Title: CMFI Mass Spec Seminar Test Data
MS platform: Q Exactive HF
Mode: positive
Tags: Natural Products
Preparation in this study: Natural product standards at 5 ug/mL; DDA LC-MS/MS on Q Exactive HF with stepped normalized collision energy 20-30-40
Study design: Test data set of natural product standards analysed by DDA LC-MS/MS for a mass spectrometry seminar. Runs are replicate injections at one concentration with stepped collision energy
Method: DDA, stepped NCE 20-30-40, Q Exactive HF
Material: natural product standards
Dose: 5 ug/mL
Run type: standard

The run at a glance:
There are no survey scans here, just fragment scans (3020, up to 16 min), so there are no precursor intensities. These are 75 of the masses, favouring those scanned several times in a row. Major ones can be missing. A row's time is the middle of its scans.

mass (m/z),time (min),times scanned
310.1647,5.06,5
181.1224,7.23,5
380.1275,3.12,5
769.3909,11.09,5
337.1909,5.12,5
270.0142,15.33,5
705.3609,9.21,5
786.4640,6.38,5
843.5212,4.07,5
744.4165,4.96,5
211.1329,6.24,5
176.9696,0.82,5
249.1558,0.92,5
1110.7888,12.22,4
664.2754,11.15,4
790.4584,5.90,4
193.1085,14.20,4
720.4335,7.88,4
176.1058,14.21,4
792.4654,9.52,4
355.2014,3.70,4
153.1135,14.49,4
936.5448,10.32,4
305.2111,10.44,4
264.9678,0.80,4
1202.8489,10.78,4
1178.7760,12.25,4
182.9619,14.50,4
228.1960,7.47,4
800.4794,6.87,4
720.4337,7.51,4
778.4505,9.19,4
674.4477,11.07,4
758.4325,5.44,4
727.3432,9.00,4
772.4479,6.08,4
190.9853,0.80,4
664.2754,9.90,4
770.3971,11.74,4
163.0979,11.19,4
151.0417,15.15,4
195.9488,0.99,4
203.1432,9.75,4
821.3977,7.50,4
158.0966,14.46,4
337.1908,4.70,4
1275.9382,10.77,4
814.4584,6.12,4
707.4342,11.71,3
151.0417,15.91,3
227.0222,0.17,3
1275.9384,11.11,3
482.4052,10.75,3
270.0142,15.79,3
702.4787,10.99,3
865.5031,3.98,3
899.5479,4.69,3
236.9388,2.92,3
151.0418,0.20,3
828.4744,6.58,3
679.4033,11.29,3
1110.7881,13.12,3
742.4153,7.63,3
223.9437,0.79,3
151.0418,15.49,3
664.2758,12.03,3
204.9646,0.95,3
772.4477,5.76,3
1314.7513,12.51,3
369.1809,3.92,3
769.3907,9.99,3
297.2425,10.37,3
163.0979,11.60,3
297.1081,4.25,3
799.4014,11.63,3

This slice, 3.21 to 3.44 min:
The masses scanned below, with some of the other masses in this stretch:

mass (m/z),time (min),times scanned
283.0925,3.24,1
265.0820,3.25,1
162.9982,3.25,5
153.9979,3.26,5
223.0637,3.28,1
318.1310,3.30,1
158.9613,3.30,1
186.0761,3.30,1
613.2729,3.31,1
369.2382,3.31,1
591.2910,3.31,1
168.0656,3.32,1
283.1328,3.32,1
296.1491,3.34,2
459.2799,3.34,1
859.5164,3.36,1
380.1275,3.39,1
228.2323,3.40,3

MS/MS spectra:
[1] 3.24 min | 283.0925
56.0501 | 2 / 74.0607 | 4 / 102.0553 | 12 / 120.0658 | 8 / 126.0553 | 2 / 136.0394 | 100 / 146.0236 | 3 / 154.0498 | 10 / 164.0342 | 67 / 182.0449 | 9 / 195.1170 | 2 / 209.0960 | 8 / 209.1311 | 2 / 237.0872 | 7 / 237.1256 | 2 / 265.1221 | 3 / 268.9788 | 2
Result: [M+H]+ of C12H14N2O6; a weak lead is N-(3-formamido-2-hydroxybenzoyl)-l-threonine, CC(O)C(NC(=O)c1cccc(NC=O)c1O)C(=O)O or something close to it.
Possible structures for C12H14N2O6 [M+H]+ (probability):
- N-(3-formamido-2-hydroxybenzoyl)-l-threonine, CC(O)C(NC(=O)c1cccc(NC=O)c1O)C(=O)O: 0.34
- COC(=O)C(CO)NC(=O)c1cccc(NC=O)c1O: 0.05
- CC(OC(=O)c1cccc(NC=O)c1O)C(N)C(=O)O (in silico): 0.04
- none of these: 0.57
Fragment ions:
- 237.0872: C11H13N2O4+ (loss of CH2O2)
- 182.0449: C8H8NO4+
- 164.0342: C8H6NO3+
- 154.0498: C7H8NO3+
- 136.0394: C7H6NO2+
- 120.0658: C4H10NO3+
- 102.0553: C4H8NO2+
- 74.0607: C3H8NO+

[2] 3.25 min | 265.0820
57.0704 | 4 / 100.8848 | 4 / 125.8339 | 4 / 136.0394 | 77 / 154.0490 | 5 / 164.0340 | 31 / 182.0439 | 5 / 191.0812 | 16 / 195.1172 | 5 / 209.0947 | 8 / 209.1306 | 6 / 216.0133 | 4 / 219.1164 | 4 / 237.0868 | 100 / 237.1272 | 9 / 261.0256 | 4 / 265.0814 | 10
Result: Ion formula C12H13N2O5+; adduct and structure open.
Possible structures (probability):
- CC1OC(=O)C1NC(=O)c1cccc(NC=O)c1O as [M+H]+ (in silico): 0.07
- Streptomyceamide B, CC1OC(=O)c2cccc(NC=O)c2OC(=O)C1N as [M+H]+: 0.07
- N-(3-formamido-2-hydroxybenzoyl)-l-threonine, CC(O)C(NC(=O)c1cccc(NC=O)c1O)C(=O)O as [M+H-H2O]+: 0.06
- CC1OC(c2cccc(NC=O)c2O)=NC1C(=O)O as [M+H]+ (in silico): 0.06
- none of these: 0.74
Fragment ions:
- 265.0814: C12H13N2O5+ precursor
- 237.0868: C11H13N2O4+ (loss of CO)
- 191.0812: C10H11N2O2+ (loss of C2H2O3)
- 164.0340: C8H6NO3+
- 136.0394: C7H6NO2+
- 57.0704: C4H9+

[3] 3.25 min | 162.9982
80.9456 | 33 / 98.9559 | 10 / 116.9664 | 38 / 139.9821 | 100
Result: Likely inorganic or metal-containing ion.

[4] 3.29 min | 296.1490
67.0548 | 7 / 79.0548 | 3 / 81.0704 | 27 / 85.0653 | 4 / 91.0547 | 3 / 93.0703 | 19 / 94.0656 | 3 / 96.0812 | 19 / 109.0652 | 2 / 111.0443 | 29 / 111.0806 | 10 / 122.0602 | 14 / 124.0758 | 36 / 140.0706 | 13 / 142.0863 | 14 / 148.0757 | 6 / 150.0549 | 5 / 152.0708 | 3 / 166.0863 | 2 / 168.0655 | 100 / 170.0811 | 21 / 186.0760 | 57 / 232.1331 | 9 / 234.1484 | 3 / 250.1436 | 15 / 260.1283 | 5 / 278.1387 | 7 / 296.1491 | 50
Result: Ion formula C15H22NO5+; adduct and structure open. Likely class: Carboxylic acids and derivatives.
Fragment ions:
- 296.1491: C15H22NO5+ precursor
- 278.1387: C15H20NO4+ (loss of H2O)
- 260.1283: C15H18NO3+ (loss of 2 H2O)
- 250.1436: C14H20NO3+ (loss of CH2O2)
- 232.1331: C14H18NO2+ (loss of CH2O2 + H2O)
- 186.0760: C8H12NO4+
- 170.0811: C8H12NO3+
- 168.0655: C8H10NO3+
- 150.0549: C8H8NO2+
- 148.0757: C9H10NO+
- 142.0863: C7H12NO2+
- 140.0706: C7H10NO2+
- 124.0758: C7H10NO+
- 122.0602: C7H8NO+
- 111.0806: C7H11O+
- 111.0443: C6H7O2+
- 96.0812: C6H10N+
- 93.0703: C7H9+
- 81.0704: C6H9+
- 67.0548: C5H7+

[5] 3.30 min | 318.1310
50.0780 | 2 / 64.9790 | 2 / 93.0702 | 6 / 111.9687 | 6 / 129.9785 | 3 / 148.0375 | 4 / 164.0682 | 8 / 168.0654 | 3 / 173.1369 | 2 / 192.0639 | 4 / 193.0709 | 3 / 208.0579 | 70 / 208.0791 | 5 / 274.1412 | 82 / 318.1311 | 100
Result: Tentatively CC12OC(=O)C1(C(O)C1C=CCCC1)NC(=O)C2CCO (C15H21NO5, [M+Na]+).
Possible structures for C15H21NO5 [M+Na]+ (probability):
- CC12OC(=O)C1(C(O)C1C=CCCC1)NC(=O)C2CCO: 0.66
- CC12OCCC1C(=O)NC2(C(=O)O)C(O)C1C=CCCC1: 0.05
- none of these: 0.29
Fragment ions:
- 318.1311: C15H21NNaO5+ precursor
- 274.1412: C14H21NNaO3+ (loss of CO2)
- 208.0579: C8H11NNaO4+
- 192.0639: C8H11NNaO3+
- 164.0682: C7H11NNaO2+
- 148.0375: C6H7NNaO2+
- 93.0702: C7H9+

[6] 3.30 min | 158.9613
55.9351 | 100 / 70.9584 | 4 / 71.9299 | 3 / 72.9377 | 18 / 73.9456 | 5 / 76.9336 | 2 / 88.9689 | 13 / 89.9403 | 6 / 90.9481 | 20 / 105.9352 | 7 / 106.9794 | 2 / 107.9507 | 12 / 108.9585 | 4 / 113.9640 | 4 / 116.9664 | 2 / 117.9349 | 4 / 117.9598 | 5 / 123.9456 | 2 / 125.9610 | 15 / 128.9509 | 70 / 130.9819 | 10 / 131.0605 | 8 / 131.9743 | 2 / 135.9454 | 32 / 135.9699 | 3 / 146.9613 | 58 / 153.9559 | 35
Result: Likely salt cluster ion.

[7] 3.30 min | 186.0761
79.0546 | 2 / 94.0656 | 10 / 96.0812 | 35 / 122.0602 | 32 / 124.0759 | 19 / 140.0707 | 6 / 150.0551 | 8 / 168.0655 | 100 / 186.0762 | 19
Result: Ion formula C8H12NO4+; adduct and structure open.
Fragment ions:
- 186.0762: C8H12NO4+ precursor
- 168.0655: C8H10NO3+ (loss of H2O)
- 150.0551: C8H8NO2+ (loss of 2 H2O)
- 140.0707: C7H10NO2+ (loss of CH2O2)
- 124.0759: C7H10NO+ (loss of CH2O3)
- 122.0602: C7H8NO+ (loss of CH2O2 + H2O)
- 96.0812: C6H10N+ (loss of C2H2O4)
- 94.0656: C6H8N+ (loss of C2H4O4)

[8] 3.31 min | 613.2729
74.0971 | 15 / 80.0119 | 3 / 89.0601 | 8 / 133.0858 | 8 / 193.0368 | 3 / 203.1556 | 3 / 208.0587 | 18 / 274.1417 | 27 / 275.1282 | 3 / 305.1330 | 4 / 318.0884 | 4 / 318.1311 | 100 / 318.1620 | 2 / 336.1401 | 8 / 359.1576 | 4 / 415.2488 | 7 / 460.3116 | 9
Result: Elutes with scan 5, and the two masses fit one molecule, C15H21NO5, as [M+Na]+ there and [2M+Na]+ here. The ion is then C30H42N2NaO10+.
Fragment ions:
- 415.2488: C25H35O5+
- 359.1576: C17H24N2NaO5+
- 318.1311: C15H21NNaO5+
- 274.1417: C14H21NNaO3+
- 208.0587: C8H11NNaO4+
- 133.0858: C6H13O3+
- 89.0601: C4H9O2+
- 74.0971: C4H12N+

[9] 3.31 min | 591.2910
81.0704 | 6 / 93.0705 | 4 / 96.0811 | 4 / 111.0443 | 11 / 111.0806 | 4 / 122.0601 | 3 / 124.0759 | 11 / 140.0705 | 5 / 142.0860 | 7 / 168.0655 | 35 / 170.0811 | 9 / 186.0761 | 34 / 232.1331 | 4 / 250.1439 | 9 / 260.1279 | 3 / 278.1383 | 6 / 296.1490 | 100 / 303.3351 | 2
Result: Elutes with scan 5, and together they fit one molecule, C15H21NO5, as [M+Na]+ there and [2M+H]+ here. The ion is then C30H43N2O10+.
Fragment ions:
- 296.1490: C15H22NO5+
- 278.1383: C15H20NO4+
- 250.1439: C14H20NO3+
- 232.1331: C14H18NO2+
- 186.0761: C8H12NO4+
- 170.0811: C8H12NO3+
- 168.0655: C8H10NO3+
- 142.0860: C7H12NO2+
- 140.0705: C7H10NO2+
- 124.0759: C7H10NO+
- 111.0443: C6H7O2+
- 93.0705: C7H9+
- 81.0704: C6H9+

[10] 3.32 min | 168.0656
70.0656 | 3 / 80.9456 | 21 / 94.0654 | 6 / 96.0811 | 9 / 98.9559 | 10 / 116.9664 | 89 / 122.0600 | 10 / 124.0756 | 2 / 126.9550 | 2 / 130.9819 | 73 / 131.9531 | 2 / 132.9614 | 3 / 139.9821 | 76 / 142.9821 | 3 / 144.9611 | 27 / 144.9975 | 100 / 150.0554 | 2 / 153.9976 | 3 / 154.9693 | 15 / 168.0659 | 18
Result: Ion formula C8H10NO3+; adduct and structure open. Another ion of the same compound would help confirm this. Much of the strong signal is not assigned to this ion.

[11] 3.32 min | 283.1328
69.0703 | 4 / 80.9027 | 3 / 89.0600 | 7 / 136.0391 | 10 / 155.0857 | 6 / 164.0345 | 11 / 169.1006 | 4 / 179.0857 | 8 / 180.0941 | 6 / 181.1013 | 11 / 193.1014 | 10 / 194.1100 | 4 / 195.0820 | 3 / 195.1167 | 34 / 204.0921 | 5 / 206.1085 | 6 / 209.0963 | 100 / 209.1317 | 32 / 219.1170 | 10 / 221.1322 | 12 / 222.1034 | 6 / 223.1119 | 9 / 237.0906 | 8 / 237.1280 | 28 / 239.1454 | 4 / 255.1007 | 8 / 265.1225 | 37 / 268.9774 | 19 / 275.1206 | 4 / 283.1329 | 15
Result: Ion formula C18H19O3+; adduct and structure open.
Fragment ions:
- 283.1329: C18H19O3+ precursor
- 265.1225: C18H17O2+ (loss of H2O)
- 237.1280: C17H17O+ (loss of CH2O2)
- 237.0906: C16H13O2+ (loss of C2H6O)
- 223.1119: C16H15O+ (loss of C2H4O2)
- 221.1322: C17H17+ (loss of CH2O3)
- 219.1170: C17H15+ (loss of CH2O2 + H2O)
- 209.1317: C16H17+ (loss of C2H2O3)
- 209.0963: C15H13O+ (loss of C3H6O2)
- 195.1167: C15H15+ (loss of C3H4O3)
- 193.1014: C15H13+ (loss of C3H6O3)
- 181.1013: C14H13+
- 179.0857: C14H11+
- 155.0857: C12H11+

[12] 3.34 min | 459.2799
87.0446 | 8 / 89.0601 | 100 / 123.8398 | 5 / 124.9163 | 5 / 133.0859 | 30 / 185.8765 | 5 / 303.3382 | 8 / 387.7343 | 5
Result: Likely decaethylene glycol, OCCOCCOCCOCCOCCOCCOCCOCCOCCOCCO (C20H42O11, [M+H]+).
Possible structures for C20H42O11 [M+H]+ (probability):
- decaethylene glycol, OCCOCCOCCOCCOCCOCCOCCOCCOCCOCCO: 0.89
- none of these: 0.11
Fragment ions:
- 133.0859: C6H13O3+ from *CCOCCOCCO
- 89.0601: C4H9O2+ from *CCOCCO
- 87.0446: C4H7O2+

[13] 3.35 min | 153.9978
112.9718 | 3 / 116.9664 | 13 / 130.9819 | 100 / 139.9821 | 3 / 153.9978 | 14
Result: Likely inorganic or metal-containing ion.

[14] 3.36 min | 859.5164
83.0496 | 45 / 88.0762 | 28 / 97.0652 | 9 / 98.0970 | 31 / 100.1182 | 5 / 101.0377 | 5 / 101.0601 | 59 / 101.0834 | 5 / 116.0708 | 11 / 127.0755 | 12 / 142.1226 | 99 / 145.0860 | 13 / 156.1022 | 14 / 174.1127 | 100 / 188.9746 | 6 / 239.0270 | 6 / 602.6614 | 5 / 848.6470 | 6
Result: Ion C43H75N2O15+, likely [M+H]+ of C43H74N2O15; structure open. Likely class: Organooxygen compounds.
Possible structures for C43H74N2O15 [M+H]+ (probability):
- COC1C(O)CC(=O)OC(C)C(O)C=CC=CC(OC2CCC(N(C)C)C(C)O2)C(C)CC(CC=O)C1OC1OC(C)C(OC2CC(C)(O)C(O)C(C)O2)C(N(C)C)C1O (in silico): 0.07
- COC1C(O)CC(=O)OC(C)CC=CC=CC(OC2CCC(N(C)C)C(C)O2)C(C)CC(CC(=O)O)C1OC1OC(C)C(OC2CC(C)(O)C(O)C(C)O2)C(N(C)C)C1O (in silico): 0.05
- COC1C(O)CC(=O)OC(C)CC=CC2OC2C(OC2CCC(N(C)C)C(C)O2)C(C)CC(CC=O)C1OC1OC(C)C(OC2CC(C)(O)C(O)C(C)O2)C(N(C)C)C1O (in silico): 0.03
- none of these: 0.85
Fragment ions:
- 174.1127: C8H16NO3+
- 156.1022: C8H14NO2+
- 145.0860: C7H13O3+
- 142.1226: C8H16NO+
- 127.0755: C7H11O2+
- 116.0708: C5H10NO2+
- 101.0601: C5H9O2+
- 98.0970: C6H12N+
- 97.0652: C6H9O+
- 88.0762: C4H10NO+
- 83.0496: C5H7O+

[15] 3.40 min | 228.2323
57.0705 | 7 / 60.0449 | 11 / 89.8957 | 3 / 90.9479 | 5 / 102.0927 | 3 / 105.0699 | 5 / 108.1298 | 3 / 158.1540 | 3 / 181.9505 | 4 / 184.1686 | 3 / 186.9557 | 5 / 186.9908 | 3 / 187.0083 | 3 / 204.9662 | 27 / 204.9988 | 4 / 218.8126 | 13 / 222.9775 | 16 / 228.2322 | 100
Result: Best ion formula, uncertain: C14H30NO+.

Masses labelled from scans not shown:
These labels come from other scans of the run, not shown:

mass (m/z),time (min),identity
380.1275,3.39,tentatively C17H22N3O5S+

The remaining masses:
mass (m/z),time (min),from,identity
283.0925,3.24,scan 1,"tentatively N-(3-formamido-2-hydroxybenzoyl)-l-threonine or an isomer, C12H14N2O6 [M+H]+"
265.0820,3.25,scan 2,C12H13N2O5+
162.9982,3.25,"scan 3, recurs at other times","probably an inorganic or metal-containing ion (perhaps background, or a peak's tail)"
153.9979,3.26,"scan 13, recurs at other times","probably an inorganic or metal-containing ion (perhaps background, or a peak's tail)"
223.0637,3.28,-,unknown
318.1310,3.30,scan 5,"tentatively CC12OC(=O)C1(C(O)C1C=CCCC1)NC(=O)C2CCO, C15H21NO5 [M+Na]+"
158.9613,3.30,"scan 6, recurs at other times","probably a salt cluster ion (perhaps background, or a peak's tail)"
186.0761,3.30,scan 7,C8H12NO4+
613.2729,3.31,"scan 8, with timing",probably [2M+Na]+ of the molecule that gives 318.1310 (tentatively CC12OC(=O)C1(C(O)C1C=CCCC1)NC(=O)C2CCO)
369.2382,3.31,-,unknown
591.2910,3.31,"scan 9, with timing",probably [2M+H]+ of the molecule that gives 318.1310 (tentatively CC12OC(=O)C1(C(O)C1C=CCCC1)NC(=O)C2CCO)
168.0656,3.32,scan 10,probably C8H10NO3+ (the spectrum may be mixed)
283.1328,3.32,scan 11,C18H19O3+
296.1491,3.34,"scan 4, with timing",probably [M+H]+ of the molecule that gives 318.1310 (tentatively CC12OC(=O)C1(C(O)C1C=CCCC1)NC(=O)C2CCO)
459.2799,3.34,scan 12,"likely decaethylene glycol, C20H42O11 [M+H]+, usually a lab contaminant"
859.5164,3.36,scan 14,probably C43H74N2O15 [M+H]+
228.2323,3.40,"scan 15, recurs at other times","tentatively C14H30NO+ (perhaps background, or a peak's tail)"

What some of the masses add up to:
- At 3.30 min, 4 masses probably come from one molecule, tentatively CC12OC(=O)C1(C(O)C1C=CCCC1)NC(=O)C2CCO (C15H21NO5): 318.1310 [M+Na]+, 296.1491 [M+H]+, 591.2910 [2M+H]+ and 613.2729 [2M+Na]+.